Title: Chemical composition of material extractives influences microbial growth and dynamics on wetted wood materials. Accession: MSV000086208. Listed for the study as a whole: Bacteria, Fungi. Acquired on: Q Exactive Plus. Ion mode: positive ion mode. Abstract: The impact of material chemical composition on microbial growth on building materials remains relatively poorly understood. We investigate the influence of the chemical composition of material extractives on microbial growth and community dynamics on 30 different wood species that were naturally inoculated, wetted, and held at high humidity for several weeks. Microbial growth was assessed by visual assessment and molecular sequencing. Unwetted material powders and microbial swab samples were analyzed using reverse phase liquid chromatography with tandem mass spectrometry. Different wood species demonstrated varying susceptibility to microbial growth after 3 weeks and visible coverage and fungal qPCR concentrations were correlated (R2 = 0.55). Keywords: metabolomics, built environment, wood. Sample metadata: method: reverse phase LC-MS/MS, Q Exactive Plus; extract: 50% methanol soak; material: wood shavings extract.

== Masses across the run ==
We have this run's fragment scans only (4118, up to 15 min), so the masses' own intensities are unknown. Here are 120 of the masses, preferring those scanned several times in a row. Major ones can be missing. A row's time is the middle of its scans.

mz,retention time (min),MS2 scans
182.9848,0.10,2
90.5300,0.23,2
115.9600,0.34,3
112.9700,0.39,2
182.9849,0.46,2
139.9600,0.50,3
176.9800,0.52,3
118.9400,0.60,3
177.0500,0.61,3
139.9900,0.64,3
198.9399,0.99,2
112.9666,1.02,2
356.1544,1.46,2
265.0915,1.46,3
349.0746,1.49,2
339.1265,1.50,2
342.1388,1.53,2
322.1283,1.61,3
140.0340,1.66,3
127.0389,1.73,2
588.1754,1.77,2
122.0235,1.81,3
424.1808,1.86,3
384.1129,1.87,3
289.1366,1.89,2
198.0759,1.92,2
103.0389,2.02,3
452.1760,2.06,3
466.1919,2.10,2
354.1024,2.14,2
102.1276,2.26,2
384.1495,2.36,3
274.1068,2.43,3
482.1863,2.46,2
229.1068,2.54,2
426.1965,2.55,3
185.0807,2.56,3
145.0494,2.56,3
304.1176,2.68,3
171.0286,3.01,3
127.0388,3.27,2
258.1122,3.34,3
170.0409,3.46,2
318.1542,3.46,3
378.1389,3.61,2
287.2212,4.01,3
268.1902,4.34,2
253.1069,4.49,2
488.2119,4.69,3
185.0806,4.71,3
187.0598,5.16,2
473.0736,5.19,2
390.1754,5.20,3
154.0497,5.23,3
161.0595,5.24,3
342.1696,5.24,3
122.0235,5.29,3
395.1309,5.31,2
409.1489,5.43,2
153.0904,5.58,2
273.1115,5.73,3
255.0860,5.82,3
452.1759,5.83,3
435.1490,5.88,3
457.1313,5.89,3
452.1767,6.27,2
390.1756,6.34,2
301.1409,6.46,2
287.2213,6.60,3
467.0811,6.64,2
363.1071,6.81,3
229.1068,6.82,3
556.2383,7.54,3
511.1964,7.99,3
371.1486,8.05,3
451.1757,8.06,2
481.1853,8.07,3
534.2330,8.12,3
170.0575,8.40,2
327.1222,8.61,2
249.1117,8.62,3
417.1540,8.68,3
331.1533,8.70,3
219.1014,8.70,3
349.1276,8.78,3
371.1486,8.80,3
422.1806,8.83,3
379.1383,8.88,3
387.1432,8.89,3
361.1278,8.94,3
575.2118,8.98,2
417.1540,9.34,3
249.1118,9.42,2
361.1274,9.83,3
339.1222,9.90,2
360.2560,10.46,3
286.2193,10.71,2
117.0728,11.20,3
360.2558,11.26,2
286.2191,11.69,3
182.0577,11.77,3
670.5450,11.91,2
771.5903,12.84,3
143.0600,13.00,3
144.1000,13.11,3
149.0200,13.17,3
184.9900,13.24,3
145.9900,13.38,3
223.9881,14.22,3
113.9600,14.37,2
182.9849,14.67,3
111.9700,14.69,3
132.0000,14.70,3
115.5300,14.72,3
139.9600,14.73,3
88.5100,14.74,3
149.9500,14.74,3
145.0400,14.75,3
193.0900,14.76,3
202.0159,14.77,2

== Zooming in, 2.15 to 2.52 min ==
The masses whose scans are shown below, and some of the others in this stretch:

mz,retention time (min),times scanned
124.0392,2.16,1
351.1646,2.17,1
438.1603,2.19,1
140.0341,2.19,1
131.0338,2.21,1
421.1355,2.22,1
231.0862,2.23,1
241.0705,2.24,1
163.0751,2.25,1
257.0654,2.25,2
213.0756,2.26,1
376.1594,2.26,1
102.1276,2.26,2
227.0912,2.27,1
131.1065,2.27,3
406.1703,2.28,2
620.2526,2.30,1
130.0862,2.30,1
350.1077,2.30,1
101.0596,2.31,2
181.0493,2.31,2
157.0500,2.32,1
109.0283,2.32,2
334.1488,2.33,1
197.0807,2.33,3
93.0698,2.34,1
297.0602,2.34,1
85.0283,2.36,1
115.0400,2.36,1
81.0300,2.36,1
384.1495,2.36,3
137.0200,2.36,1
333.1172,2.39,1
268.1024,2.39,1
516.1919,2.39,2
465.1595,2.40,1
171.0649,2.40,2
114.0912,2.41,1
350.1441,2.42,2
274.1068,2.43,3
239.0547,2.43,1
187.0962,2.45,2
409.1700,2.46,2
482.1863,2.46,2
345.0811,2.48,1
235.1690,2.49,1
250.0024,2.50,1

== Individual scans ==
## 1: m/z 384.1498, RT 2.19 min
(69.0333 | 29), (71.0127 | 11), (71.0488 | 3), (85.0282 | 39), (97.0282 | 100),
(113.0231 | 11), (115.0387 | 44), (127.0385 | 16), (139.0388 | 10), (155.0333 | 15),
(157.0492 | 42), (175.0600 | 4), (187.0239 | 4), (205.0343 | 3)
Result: C14H26NO11+; most likely C14H22O11 as [M+NH4]+. No structure assigned. (p = 0.83).
Assigned peaks:
m/z 69.0333 C4H5O+
m/z 71.0127 C3H3O2+
m/z 85.0282 C4H5O2+
m/z 97.0282 C5H5O2+
m/z 113.0231 C5H5O3+
m/z 115.0387 C5H7O3+
m/z 127.0385 C6H7O3+
m/z 139.0388 C7H7O3+
m/z 155.0333 C7H7O4+
m/z 157.0492 C7H9O4+

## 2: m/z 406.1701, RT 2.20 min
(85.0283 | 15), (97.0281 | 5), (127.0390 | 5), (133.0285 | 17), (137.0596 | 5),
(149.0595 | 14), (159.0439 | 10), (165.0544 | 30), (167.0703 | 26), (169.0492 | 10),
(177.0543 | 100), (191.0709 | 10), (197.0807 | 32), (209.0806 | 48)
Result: Composition C17H28NO10+; not identified further. (p = 1.00).
Assigned peaks:
m/z 85.0283 C4H5O2+
m/z 97.0281 C5H5O2+
m/z 127.0390 C6H7O3+
m/z 133.0285 C8H5O2+
m/z 137.0596 C8H9O2+
m/z 149.0595 C9H9O2+
m/z 159.0439 C10H7O2+
m/z 165.0544 C9H9O3+
m/z 167.0703 C9H11O3+
m/z 169.0492 C8H9O4+
m/z 177.0543 C10H9O3+
m/z 191.0709 C11H11O3+
m/z 197.0807 C10H13O4+
m/z 209.0806 C11H13O4+

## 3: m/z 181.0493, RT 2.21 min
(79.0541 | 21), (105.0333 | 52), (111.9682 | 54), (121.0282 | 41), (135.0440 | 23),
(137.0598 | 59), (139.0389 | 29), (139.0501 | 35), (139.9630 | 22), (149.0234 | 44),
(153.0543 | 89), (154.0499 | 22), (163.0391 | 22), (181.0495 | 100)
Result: Composition C9H9O4+; not identified further. Possibly formed in the source. (p = 1.00).
Assigned peaks:
m/z 79.0541 C6H7+
m/z 105.0333 C7H5O+ loss of C2H4O3
m/z 121.0282 C7H5O2+ loss of C2H4O2
m/z 135.0440 C8H7O2+ loss of CH2O2
m/z 137.0598 C8H9O2+ loss of CO2
m/z 139.0389 C7H7O3+ loss of C2H2O
m/z 149.0234 C8H5O3+ loss of CH4O
m/z 153.0543 C8H9O3+ loss of CO
m/z 163.0391 C9H7O3+ loss of H2O
m/z 181.0495 precursor

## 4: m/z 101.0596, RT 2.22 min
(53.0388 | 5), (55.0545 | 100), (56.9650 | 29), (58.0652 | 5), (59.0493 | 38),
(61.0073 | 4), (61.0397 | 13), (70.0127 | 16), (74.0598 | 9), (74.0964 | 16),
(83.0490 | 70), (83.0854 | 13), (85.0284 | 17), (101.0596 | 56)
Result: C5H9O2+; most likely C5H8O2 as [M+H]+. No structure assigned. (p = 0.97).
Assigned peaks:
m/z 53.0388 C4H5+ loss of CH4O2
m/z 55.0545 C4H7+ loss of CH2O2
m/z 59.0493 C3H7O+ loss of C2H2O
m/z 83.0490 C5H7O+ loss of H2O
m/z 85.0284 C4H5O2+ loss of CH4
m/z 101.0596 precursor
Structure candidates for C5H8O2 [M+H]+, most likely first:
Acetylacetone, CC(=O)CC(C)=O (0.35)
4-Oxopentanal, CC(=O)CCC=O (0.10)
Glutaraldehyde, O=CCCCC=O (0.09)
none of these (0.46)

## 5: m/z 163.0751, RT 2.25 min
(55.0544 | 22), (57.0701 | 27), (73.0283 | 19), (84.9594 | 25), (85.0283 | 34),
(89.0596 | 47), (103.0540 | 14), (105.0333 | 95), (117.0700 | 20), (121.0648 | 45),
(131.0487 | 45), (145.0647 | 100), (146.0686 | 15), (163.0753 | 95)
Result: Composition C10H11O2+; not identified further. Possibly formed in the source. (p = 1.00).
Assigned peaks:
m/z 55.0544 C4H7+
m/z 73.0283 C3H5O2+ loss of C7H6
m/z 85.0283 C4H5O2+ loss of C6H6
m/z 103.0540 C8H7+ loss of C2H4O2
m/z 105.0333 C7H5O+ loss of C3H6O
m/z 117.0700 C9H9+ loss of CH2O2
m/z 121.0648 C8H9O+ loss of C2H2O
m/z 131.0487 C9H7O+ loss of CH4O
m/z 145.0647 C10H9O+ loss of H2O
m/z 163.0753 precursor

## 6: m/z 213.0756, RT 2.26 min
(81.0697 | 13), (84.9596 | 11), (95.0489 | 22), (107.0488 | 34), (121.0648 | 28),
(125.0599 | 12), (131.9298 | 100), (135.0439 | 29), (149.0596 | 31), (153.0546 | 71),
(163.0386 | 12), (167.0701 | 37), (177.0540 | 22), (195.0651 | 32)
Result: C10H13O5+; most likely C10H12O5 as [M+H]+. No structure assigned. (p = 0.92).
Assigned peaks:
m/z 81.0697 C6H9+
m/z 95.0489 C6H7O+
m/z 107.0488 C7H7O+
m/z 121.0648 C8H9O+ loss of C2H4O4
m/z 125.0599 C7H9O2+ loss of C3H4O3
m/z 135.0439 C8H7O2+ loss of C2H6O3
m/z 149.0596 C9H9O2+ loss of CH2O2 + H2O
m/z 153.0546 C8H9O3+ loss of C2H4O2
m/z 163.0386 C9H7O3+
m/z 167.0701 C9H11O3+ loss of CH2O2
m/z 177.0540 C10H9O3+ loss of 2 H2O
m/z 195.0651 C10H11O4+ loss of H2O

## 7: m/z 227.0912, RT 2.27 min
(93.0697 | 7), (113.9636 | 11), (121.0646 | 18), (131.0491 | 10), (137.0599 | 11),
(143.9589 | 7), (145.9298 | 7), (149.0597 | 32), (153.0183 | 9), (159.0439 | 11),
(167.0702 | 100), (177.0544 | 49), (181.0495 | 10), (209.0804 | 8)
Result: C11H15O5+; most likely C11H14O5 as [M+H]+. No structure assigned. (p = 0.96).
Assigned peaks:
m/z 93.0697 C7H9+
m/z 121.0646 C8H9O+
m/z 131.0491 C9H7O+
m/z 137.0599 C8H9O2+ loss of C3H6O3
m/z 149.0597 C9H9O2+ loss of C2H6O3
m/z 153.0183 C7H5O4+ loss of C4H10O
m/z 159.0439 C10H7O2+
m/z 167.0702 C9H11O3+ loss of C2H4O2
m/z 177.0544 C10H9O3+
m/z 181.0495 C9H9O4+ loss of C2H6O
m/z 209.0804 C11H13O4+ loss of H2O

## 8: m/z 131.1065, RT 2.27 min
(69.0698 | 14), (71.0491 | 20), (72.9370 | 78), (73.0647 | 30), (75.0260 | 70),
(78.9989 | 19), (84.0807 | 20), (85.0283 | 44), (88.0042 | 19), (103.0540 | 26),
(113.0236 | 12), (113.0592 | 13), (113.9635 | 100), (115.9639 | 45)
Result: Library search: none. No formula scored well. Fragments with one fitting formula: 84.0807 C5H10N+, 73.0647 C4H9O+, 71.0491 C4H7O+, 69.0698 C5H9+. Possible markers: 84.0807 (lysine or pipecolate immonium).

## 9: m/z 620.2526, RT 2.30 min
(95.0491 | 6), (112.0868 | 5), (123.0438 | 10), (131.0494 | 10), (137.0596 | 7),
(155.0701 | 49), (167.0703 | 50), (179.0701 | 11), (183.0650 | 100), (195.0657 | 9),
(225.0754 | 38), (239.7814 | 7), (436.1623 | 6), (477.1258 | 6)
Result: C27H42NO15+; most likely C27H38O15 as [M+NH4]+. No structure assigned. (p = 0.97).
Assigned peaks:
m/z 95.0491 C6H7O+
m/z 123.0438 C7H7O2+
m/z 131.0494 C9H7O+
m/z 137.0596 C8H9O2+
m/z 155.0701 C8H11O3+
m/z 167.0703 C9H11O3+
m/z 179.0701 C10H11O3+
m/z 183.0650 C9H11O4+
m/z 195.0657 C10H11O4+
m/z 225.0754 C11H13O5+
Structure candidates for C27H38O15 [M+NH4]+, most likely first:
COc1cc(C(O)C(CO)Oc2c(OC)cc(C(O)C(O)CO)cc2OC)ccc1OC1OC(CO)C(O)C(O)C1O (in silico) (0.09)
COc1cc(C(OC2OC(CO)C(O)C(O)C2O)C(CO)Oc2c(OC)cc(C(O)C(O)CO)cc2OC)ccc1O (in silico) (0.05)
none of these (0.86)

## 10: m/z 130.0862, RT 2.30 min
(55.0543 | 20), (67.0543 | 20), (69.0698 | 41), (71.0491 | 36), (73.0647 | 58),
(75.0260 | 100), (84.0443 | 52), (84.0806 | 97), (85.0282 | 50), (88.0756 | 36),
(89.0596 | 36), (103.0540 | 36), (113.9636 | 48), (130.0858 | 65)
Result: Composition C6H12NO2+; not identified further. (p = 1.00).
Assigned peaks:
m/z 55.0543 C4H7+ loss of C2H5NO2
m/z 67.0543 C5H7+ loss of CH5NO2
m/z 69.0698 C5H9+ loss of CH3NO2
m/z 71.0491 C4H7O+ loss of C2H5NO
m/z 73.0647 C4H9O+ loss of C2H3NO
m/z 84.0443 C4H6NO+ loss of C2H6O
m/z 84.0806 C5H10N+ loss of CH2O2
m/z 85.0282 C4H5O2+ loss of C2H7N
m/z 88.0756 C4H10NO+ loss of C2H2O
m/z 89.0596 C4H9O2+ loss of C2H3N
m/z 130.0858 precursor

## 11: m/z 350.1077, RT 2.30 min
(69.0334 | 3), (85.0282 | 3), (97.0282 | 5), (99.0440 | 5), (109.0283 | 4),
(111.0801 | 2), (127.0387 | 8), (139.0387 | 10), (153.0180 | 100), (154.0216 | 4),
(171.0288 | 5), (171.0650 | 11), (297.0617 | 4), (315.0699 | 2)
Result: Composition C13H20NO10+; not identified further. (p = 0.99). Likely class: Benzene and substituted derivatives.
Assigned peaks:
m/z 97.0282 C5H5O2+
m/z 99.0440 C5H7O2+
m/z 109.0283 C6H5O2+
m/z 127.0387 C6H7O3+
m/z 139.0387 C7H7O3+
m/z 153.0180 C7H5O4+
m/z 171.0288 C7H7O5+
m/z 171.0650 C8H11O4+

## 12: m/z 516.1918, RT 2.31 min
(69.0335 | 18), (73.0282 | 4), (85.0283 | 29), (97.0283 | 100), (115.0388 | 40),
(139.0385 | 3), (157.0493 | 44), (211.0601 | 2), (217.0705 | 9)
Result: C19H34NO15+; most likely C19H30O15 as [M+NH4]+. No structure assigned. (p = 0.98).
Assigned peaks:
m/z 69.0335 C4H5O+
m/z 85.0283 C4H5O2+
m/z 97.0283 C5H5O2+
m/z 115.0388 C5H7O3+
m/z 157.0493 C7H9O4+
m/z 217.0705 C9H13O6+

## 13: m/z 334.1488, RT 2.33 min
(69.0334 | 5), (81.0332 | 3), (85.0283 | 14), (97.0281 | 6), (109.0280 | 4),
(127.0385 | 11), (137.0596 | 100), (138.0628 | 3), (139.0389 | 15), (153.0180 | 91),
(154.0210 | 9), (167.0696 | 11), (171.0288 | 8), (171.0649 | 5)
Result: [M+NH4]+ of C14H20O8; a weak lead is Hydroxytyrosol 1-O-glucoside, OCC1OC(OCCc2ccc(O)c(O)c2)C(O)C(O)C1O or something close to it. (p = 0.50).
Assigned peaks:
m/z 69.0334 C4H5O+
m/z 85.0283 C4H5O2+
m/z 97.0281 C5H5O2+
m/z 109.0280 C6H5O2+
m/z 127.0385 C6H7O3+
m/z 137.0596 C8H9O2+
m/z 139.0389 C7H7O3+
m/z 153.0180 C7H5O4+
m/z 167.0696 C9H11O3+
m/z 171.0288 C7H7O5+
m/z 171.0649 C8H11O4+

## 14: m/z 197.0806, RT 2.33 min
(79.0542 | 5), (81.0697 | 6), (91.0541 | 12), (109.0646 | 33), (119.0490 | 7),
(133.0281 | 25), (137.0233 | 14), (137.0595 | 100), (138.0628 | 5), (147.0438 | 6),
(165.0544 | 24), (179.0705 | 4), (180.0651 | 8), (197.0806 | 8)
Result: Composition C10H13O4+; not identified further. (p = 1.00).
Assigned peaks:
m/z 79.0542 C6H7+
m/z 81.0697 C6H9+
m/z 91.0541 C7H7+
m/z 109.0646 C7H9O+ loss of C3H4O3
m/z 119.0490 C8H7O+ loss of C2H6O3
m/z 133.0281 C8H5O2+
m/z 137.0233 C7H5O3+ loss of C3H8O
m/z 137.0595 C8H9O2+ loss of C2H4O2
m/z 147.0438 C9H7O2+
m/z 165.0544 C9H9O3+ loss of CH4O
m/z 179.0705 C10H11O3+ loss of H2O
m/z 197.0806 precursor

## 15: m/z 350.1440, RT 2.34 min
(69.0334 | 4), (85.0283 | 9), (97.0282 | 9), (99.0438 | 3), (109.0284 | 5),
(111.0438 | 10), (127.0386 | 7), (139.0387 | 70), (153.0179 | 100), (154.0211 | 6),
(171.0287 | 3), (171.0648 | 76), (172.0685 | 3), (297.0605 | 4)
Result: C14H24NO9+; most likely C14H20O9 as [M+NH4]+. No structure assigned. (p = 0.98). Likely class: Organooxygen compounds.
Assigned peaks:
m/z 85.0283 C4H5O2+
m/z 97.0282 C5H5O2+
m/z 109.0284 C6H5O2+
m/z 111.0438 C6H7O2+
m/z 127.0386 C6H7O3+
m/z 139.0387 C7H7O3+
m/z 153.0179 C7H5O4+
m/z 171.0648 C8H11O4+
Structure candidates for C14H20O9 [M+NH4]+, most likely first:
Koaburaside, COc1cc(OC2OC(CO)C(O)C(O)C2O)cc(OC)c1O (0.11)
none of these (0.89)

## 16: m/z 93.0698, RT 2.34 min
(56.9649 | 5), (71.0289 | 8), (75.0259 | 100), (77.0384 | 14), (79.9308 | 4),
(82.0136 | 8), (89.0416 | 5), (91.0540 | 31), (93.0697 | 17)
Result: Composition C7H9+; not identified further. Some main peaks are unassigned, so the spectrum may be mixed.

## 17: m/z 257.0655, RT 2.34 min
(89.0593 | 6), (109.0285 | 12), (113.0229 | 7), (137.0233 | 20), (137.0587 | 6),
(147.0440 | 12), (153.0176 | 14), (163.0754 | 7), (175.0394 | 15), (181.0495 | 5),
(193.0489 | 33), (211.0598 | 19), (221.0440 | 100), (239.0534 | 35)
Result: C11H13O7+; most likely C11H12O7 as [M+H]+. No structure assigned. (p = 0.97).
Assigned peaks:
m/z 89.0593 C4H9O2+
m/z 109.0285 C6H5O2+
m/z 113.0229 C5H5O3+
m/z 137.0233 C7H5O3+
m/z 137.0587 C8H9O2+
m/z 147.0440 C9H7O2+
m/z 153.0176 C7H5O4+
m/z 175.0394 C10H7O3+
m/z 181.0495 C9H9O4+ loss of C2H4O3
m/z 193.0489 C10H9O4+ loss of CH2O2 + H2O
m/z 211.0598 C10H11O5+ loss of CH2O2
m/z 221.0440 C11H9O5+ loss of 2 H2O

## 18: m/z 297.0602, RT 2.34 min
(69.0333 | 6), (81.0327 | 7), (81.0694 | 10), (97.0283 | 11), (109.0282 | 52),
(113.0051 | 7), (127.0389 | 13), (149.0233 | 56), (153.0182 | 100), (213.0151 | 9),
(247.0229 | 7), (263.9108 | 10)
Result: Best ion formula, uncertain: C13H13O8+. (p = 0.85).
Assigned peaks:
m/z 69.0333 C4H5O+
m/z 81.0327 C5H5O+
m/z 81.0694 C6H9+
m/z 97.0283 C5H5O2+
m/z 109.0282 C6H5O2+
m/z 127.0389 C6H7O3+
m/z 149.0233 C8H5O3+
m/z 153.0182 C7H5O4+
m/z 247.0229 C12H7O6+

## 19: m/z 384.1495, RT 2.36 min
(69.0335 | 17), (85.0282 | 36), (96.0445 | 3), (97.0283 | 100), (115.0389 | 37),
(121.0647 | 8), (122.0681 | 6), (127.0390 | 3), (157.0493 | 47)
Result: C14H26NO11+; most likely C14H22O11 as [M+NH4]+. No structure assigned. (p = 0.95).
Assigned peaks:
m/z 69.0335 C4H5O+
m/z 85.0282 C4H5O2+
m/z 97.0283 C5H5O2+
m/z 115.0389 C5H7O3+
m/z 121.0647 C8H9O+
m/z 157.0493 C7H9O4+

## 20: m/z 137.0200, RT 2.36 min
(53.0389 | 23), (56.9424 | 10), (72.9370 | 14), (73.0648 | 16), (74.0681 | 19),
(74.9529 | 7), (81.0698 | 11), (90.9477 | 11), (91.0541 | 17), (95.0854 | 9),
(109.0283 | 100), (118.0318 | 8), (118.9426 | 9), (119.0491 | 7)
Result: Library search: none. No formula scored well. Fragments with one fitting formula: 53.0389 C4H5+.

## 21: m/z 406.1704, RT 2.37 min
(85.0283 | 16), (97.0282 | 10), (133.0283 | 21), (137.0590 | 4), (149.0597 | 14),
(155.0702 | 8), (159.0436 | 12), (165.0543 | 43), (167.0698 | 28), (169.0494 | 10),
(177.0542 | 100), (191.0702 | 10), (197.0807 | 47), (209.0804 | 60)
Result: Composition C17H28NO10+; not identified further. (p = 1.00).
Assigned peaks:
m/z 85.0283 C4H5O2+
m/z 97.0282 C5H5O2+
m/z 133.0283 C8H5O2+
m/z 137.0590 C8H9O2+
m/z 149.0597 C9H9O2+
m/z 155.0702 C8H11O3+
m/z 159.0436 C10H7O2+
m/z 165.0543 C9H9O3+
m/z 167.0698 C9H11O3+
m/z 169.0494 C8H9O4+
m/z 177.0542 C10H9O3+
m/z 191.0702 C11H11O3+
m/z 197.0807 C10H13O4+
m/z 209.0804 C11H13O4+

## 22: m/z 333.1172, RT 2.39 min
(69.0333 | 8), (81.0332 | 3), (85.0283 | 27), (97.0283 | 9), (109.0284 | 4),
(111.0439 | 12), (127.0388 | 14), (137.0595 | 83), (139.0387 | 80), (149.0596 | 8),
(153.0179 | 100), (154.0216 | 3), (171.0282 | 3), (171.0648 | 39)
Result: Comes out with scan 15, and together they fit one molecule, C14H20O9, as [M+NH4]+ there and [M+H]+ here. So this ion is probably C14H21O9+.
Assigned peaks:
m/z 69.0333 C4H5O+
m/z 85.0283 C4H5O2+
m/z 97.0283 C5H5O2+
m/z 109.0284 C6H5O2+
m/z 111.0439 C6H7O2+
m/z 127.0388 C6H7O3+
m/z 137.0595 C8H9O2+
m/z 139.0387 C7H7O3+
m/z 149.0596 C9H9O2+
m/z 153.0179 C7H5O4+
m/z 171.0648 C8H11O4+

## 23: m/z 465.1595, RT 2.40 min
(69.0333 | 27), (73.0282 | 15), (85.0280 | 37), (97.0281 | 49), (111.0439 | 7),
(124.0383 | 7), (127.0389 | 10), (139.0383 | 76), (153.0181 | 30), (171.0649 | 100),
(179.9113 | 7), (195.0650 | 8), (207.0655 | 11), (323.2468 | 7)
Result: C19H29O13+; most likely C19H28O13 as [M+H]+. No structure assigned. (p = 0.97).
Assigned peaks:
m/z 69.0333 C4H5O+
m/z 73.0282 C3H5O2+
m/z 85.0280 C4H5O2+
m/z 97.0281 C5H5O2+
m/z 111.0439 C6H7O2+
m/z 127.0389 C6H7O3+
m/z 139.0383 C7H7O3+
m/z 153.0181 C7H5O4+
m/z 171.0649 C8H11O4+
m/z 195.0650 C10H11O4+
m/z 207.0655 C11H11O4+
Structure candidates for C19H28O13 [M+H]+, most likely first:
COc1cc(OC2OC(COC3OCC(O)C(O)C3O)C(O)C(O)C2O)cc(OC)c1O (in silico) (0.13)
none of these (0.87)

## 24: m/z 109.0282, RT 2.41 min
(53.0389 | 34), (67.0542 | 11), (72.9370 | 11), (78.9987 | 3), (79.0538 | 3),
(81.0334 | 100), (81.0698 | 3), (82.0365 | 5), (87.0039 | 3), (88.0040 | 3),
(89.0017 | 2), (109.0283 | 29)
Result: Composition C6H5O2+; not identified further. (p = 1.00).
Assigned peaks:
m/z 53.0389 C4H5+ loss of C2O2
m/z 81.0334 C5H5O+ loss of CO
m/z 109.0283 precursor
Structure candidates, most likely first:
5-Hydroxymethyl-2-furancarboxaldehyde, O=Cc1ccc(CO)o1 as [M+H-H2O]+ (0.09)
pyrylium-3-carbaldehyde, O=Cc1ccc[o+]c1 as [M]+ (0.04)
1,4-benzoquinone, O=C1C=CC(=O)C=C1 as [M+H]+ (0.04)
4-oxohexa-2,5-dienoic acid, C=CC(=O)C=CC(=O)O as [M+H-H2O]+ (0.04)
none of these (0.79)

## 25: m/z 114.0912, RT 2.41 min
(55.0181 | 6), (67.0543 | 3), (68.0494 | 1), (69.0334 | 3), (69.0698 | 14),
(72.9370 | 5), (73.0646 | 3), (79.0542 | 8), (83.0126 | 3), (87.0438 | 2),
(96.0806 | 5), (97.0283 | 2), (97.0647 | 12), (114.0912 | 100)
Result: Composition C6H12NO+; not identified further. (p = 1.00).
Assigned peaks:
m/z 55.0181 C3H3O+ loss of C3H9N
m/z 67.0543 C5H7+ loss of CH5NO
m/z 68.0494 C4H6N+ loss of C2H6O
m/z 69.0334 C4H5O+ loss of C2H7N
m/z 69.0698 C5H9+ loss of CH3NO
m/z 73.0646 C4H9O+ loss of C2H3N
m/z 79.0542 C6H7+ loss of H2O + NH3
m/z 96.0806 C6H10N+ loss of H2O
m/z 97.0647 C6H9O+ loss of NH3
m/z 114.0912 precursor

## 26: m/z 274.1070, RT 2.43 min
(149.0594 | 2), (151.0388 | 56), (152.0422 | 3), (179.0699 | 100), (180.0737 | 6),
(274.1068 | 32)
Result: Best formula C15H15NO4 as [M+H]+; not identified further.
Assigned peaks:
m/z 151.0388 C8H7O3+
m/z 179.0699 C10H11O3+ loss of C5H5NO
m/z 274.1068 precursor

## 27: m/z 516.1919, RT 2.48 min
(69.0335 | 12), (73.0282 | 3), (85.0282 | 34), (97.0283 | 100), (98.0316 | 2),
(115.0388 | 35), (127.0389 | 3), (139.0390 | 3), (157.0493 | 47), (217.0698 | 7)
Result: C19H34NO15+; most likely C19H30O15 as [M+NH4]+. No structure assigned. (p = 0.99).
Assigned peaks:
m/z 69.0335 C4H5O+
m/z 85.0282 C4H5O2+
m/z 97.0283 C5H5O2+
m/z 115.0388 C5H7O3+
m/z 157.0493 C7H9O4+
m/z 217.0698 C9H13O6+

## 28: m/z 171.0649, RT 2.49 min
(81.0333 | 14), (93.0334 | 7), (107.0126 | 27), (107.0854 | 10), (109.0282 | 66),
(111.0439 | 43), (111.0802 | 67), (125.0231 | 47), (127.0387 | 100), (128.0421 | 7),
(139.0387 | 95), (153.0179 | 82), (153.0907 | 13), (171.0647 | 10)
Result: Composition C8H11O4+; not identified further. (p = 1.00).
Assigned peaks:
m/z 81.0333 C5H5O+ loss of C3H6O3
m/z 93.0334 C6H5O+ loss of C2H6O3
m/z 109.0282 C6H5O2+ loss of C2H6O2
m/z 111.0439 C6H7O2+ loss of C2H4O2
m/z 125.0231 C6H5O3+ loss of C2H6O
m/z 127.0387 C6H7O3+ loss of C2H4O
m/z 139.0387 C7H7O3+ loss of CH4O
m/z 171.0647 precursor

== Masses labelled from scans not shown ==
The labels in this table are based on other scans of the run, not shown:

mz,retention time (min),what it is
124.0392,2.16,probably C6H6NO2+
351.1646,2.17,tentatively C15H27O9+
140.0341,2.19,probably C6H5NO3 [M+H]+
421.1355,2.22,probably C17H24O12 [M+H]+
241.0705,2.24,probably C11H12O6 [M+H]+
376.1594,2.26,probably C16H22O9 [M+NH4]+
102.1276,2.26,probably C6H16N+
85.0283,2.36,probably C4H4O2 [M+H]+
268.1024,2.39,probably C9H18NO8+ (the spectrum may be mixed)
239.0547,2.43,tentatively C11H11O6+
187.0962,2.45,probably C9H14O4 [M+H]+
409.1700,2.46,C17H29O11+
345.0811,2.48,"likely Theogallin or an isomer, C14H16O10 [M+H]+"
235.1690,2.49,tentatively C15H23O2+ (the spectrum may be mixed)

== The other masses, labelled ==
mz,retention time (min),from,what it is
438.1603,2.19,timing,probably [M+NH4]+ of the molecule that gives 421.1355 (C17H24O12)
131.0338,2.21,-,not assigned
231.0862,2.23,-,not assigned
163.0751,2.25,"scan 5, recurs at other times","C10H11O2+ (perhaps background, or a peak's tail)"
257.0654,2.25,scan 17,probably C11H12O7 [M+H]+
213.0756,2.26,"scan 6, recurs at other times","probably C10H12O5 [M+H]+ (perhaps background, or a peak's tail)"
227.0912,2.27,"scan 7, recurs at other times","probably C11H14O5 [M+H]+ (perhaps background, or a peak's tail)"
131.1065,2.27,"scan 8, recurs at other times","not assigned (perhaps background, or a peak's tail)"
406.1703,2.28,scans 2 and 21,C17H28NO10+
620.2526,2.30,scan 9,probably C27H38O15 [M+NH4]+
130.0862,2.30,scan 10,C6H12NO2+
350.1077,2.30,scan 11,C13H20NO10+
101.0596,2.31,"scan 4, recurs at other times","probably C5H8O2 [M+H]+ (perhaps background, or a peak's tail)"
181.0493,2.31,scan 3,C9H9O4+
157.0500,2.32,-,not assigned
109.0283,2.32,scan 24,C6H5O2+
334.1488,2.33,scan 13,"tentatively Hydroxytyrosol 1-O-glucoside or an isomer, C14H20O8 [M+NH4]+"
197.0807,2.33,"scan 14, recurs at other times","C10H13O4+ (perhaps background, or a peak's tail)"
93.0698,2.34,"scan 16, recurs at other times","probably C7H9+ (the spectrum may be mixed) (perhaps background, or a peak's tail)"
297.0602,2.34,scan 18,tentatively C13H13O8+
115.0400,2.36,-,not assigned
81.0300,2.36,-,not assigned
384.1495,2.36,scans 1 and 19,probably C14H22O11 [M+NH4]+
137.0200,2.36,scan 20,not assigned
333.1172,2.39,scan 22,probably C14H20O9 [M+H]+
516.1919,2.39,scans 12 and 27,probably C19H30O15 [M+NH4]+
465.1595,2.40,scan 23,probably C19H28O13 [M+H]+
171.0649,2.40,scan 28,C8H11O4+
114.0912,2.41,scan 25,C6H12NO+
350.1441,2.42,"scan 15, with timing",probably [M+NH4]+ of the molecule that gives 333.1172 (C14H20O9)
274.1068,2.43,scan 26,probably C15H15NO4 [M+H]+
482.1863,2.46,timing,probably [M+NH4]+ of the molecule that gives 465.1595 (C19H28O13)
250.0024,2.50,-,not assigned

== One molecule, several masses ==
- At 2.22 min, 2 masses probably come from one molecule, C17H24O12: 421.1355 [M+H]+ and 438.1603 [M+NH4]+.
- At 2.39 min, 2 masses probably come from one molecule, C14H20O9: 333.1172 [M+H]+ and 350.1441 [M+NH4]+.
- At 2.40 min, 2 masses probably come from one molecule, C19H28O13: 465.1595 [M+H]+ and 482.1863 [M+NH4]+.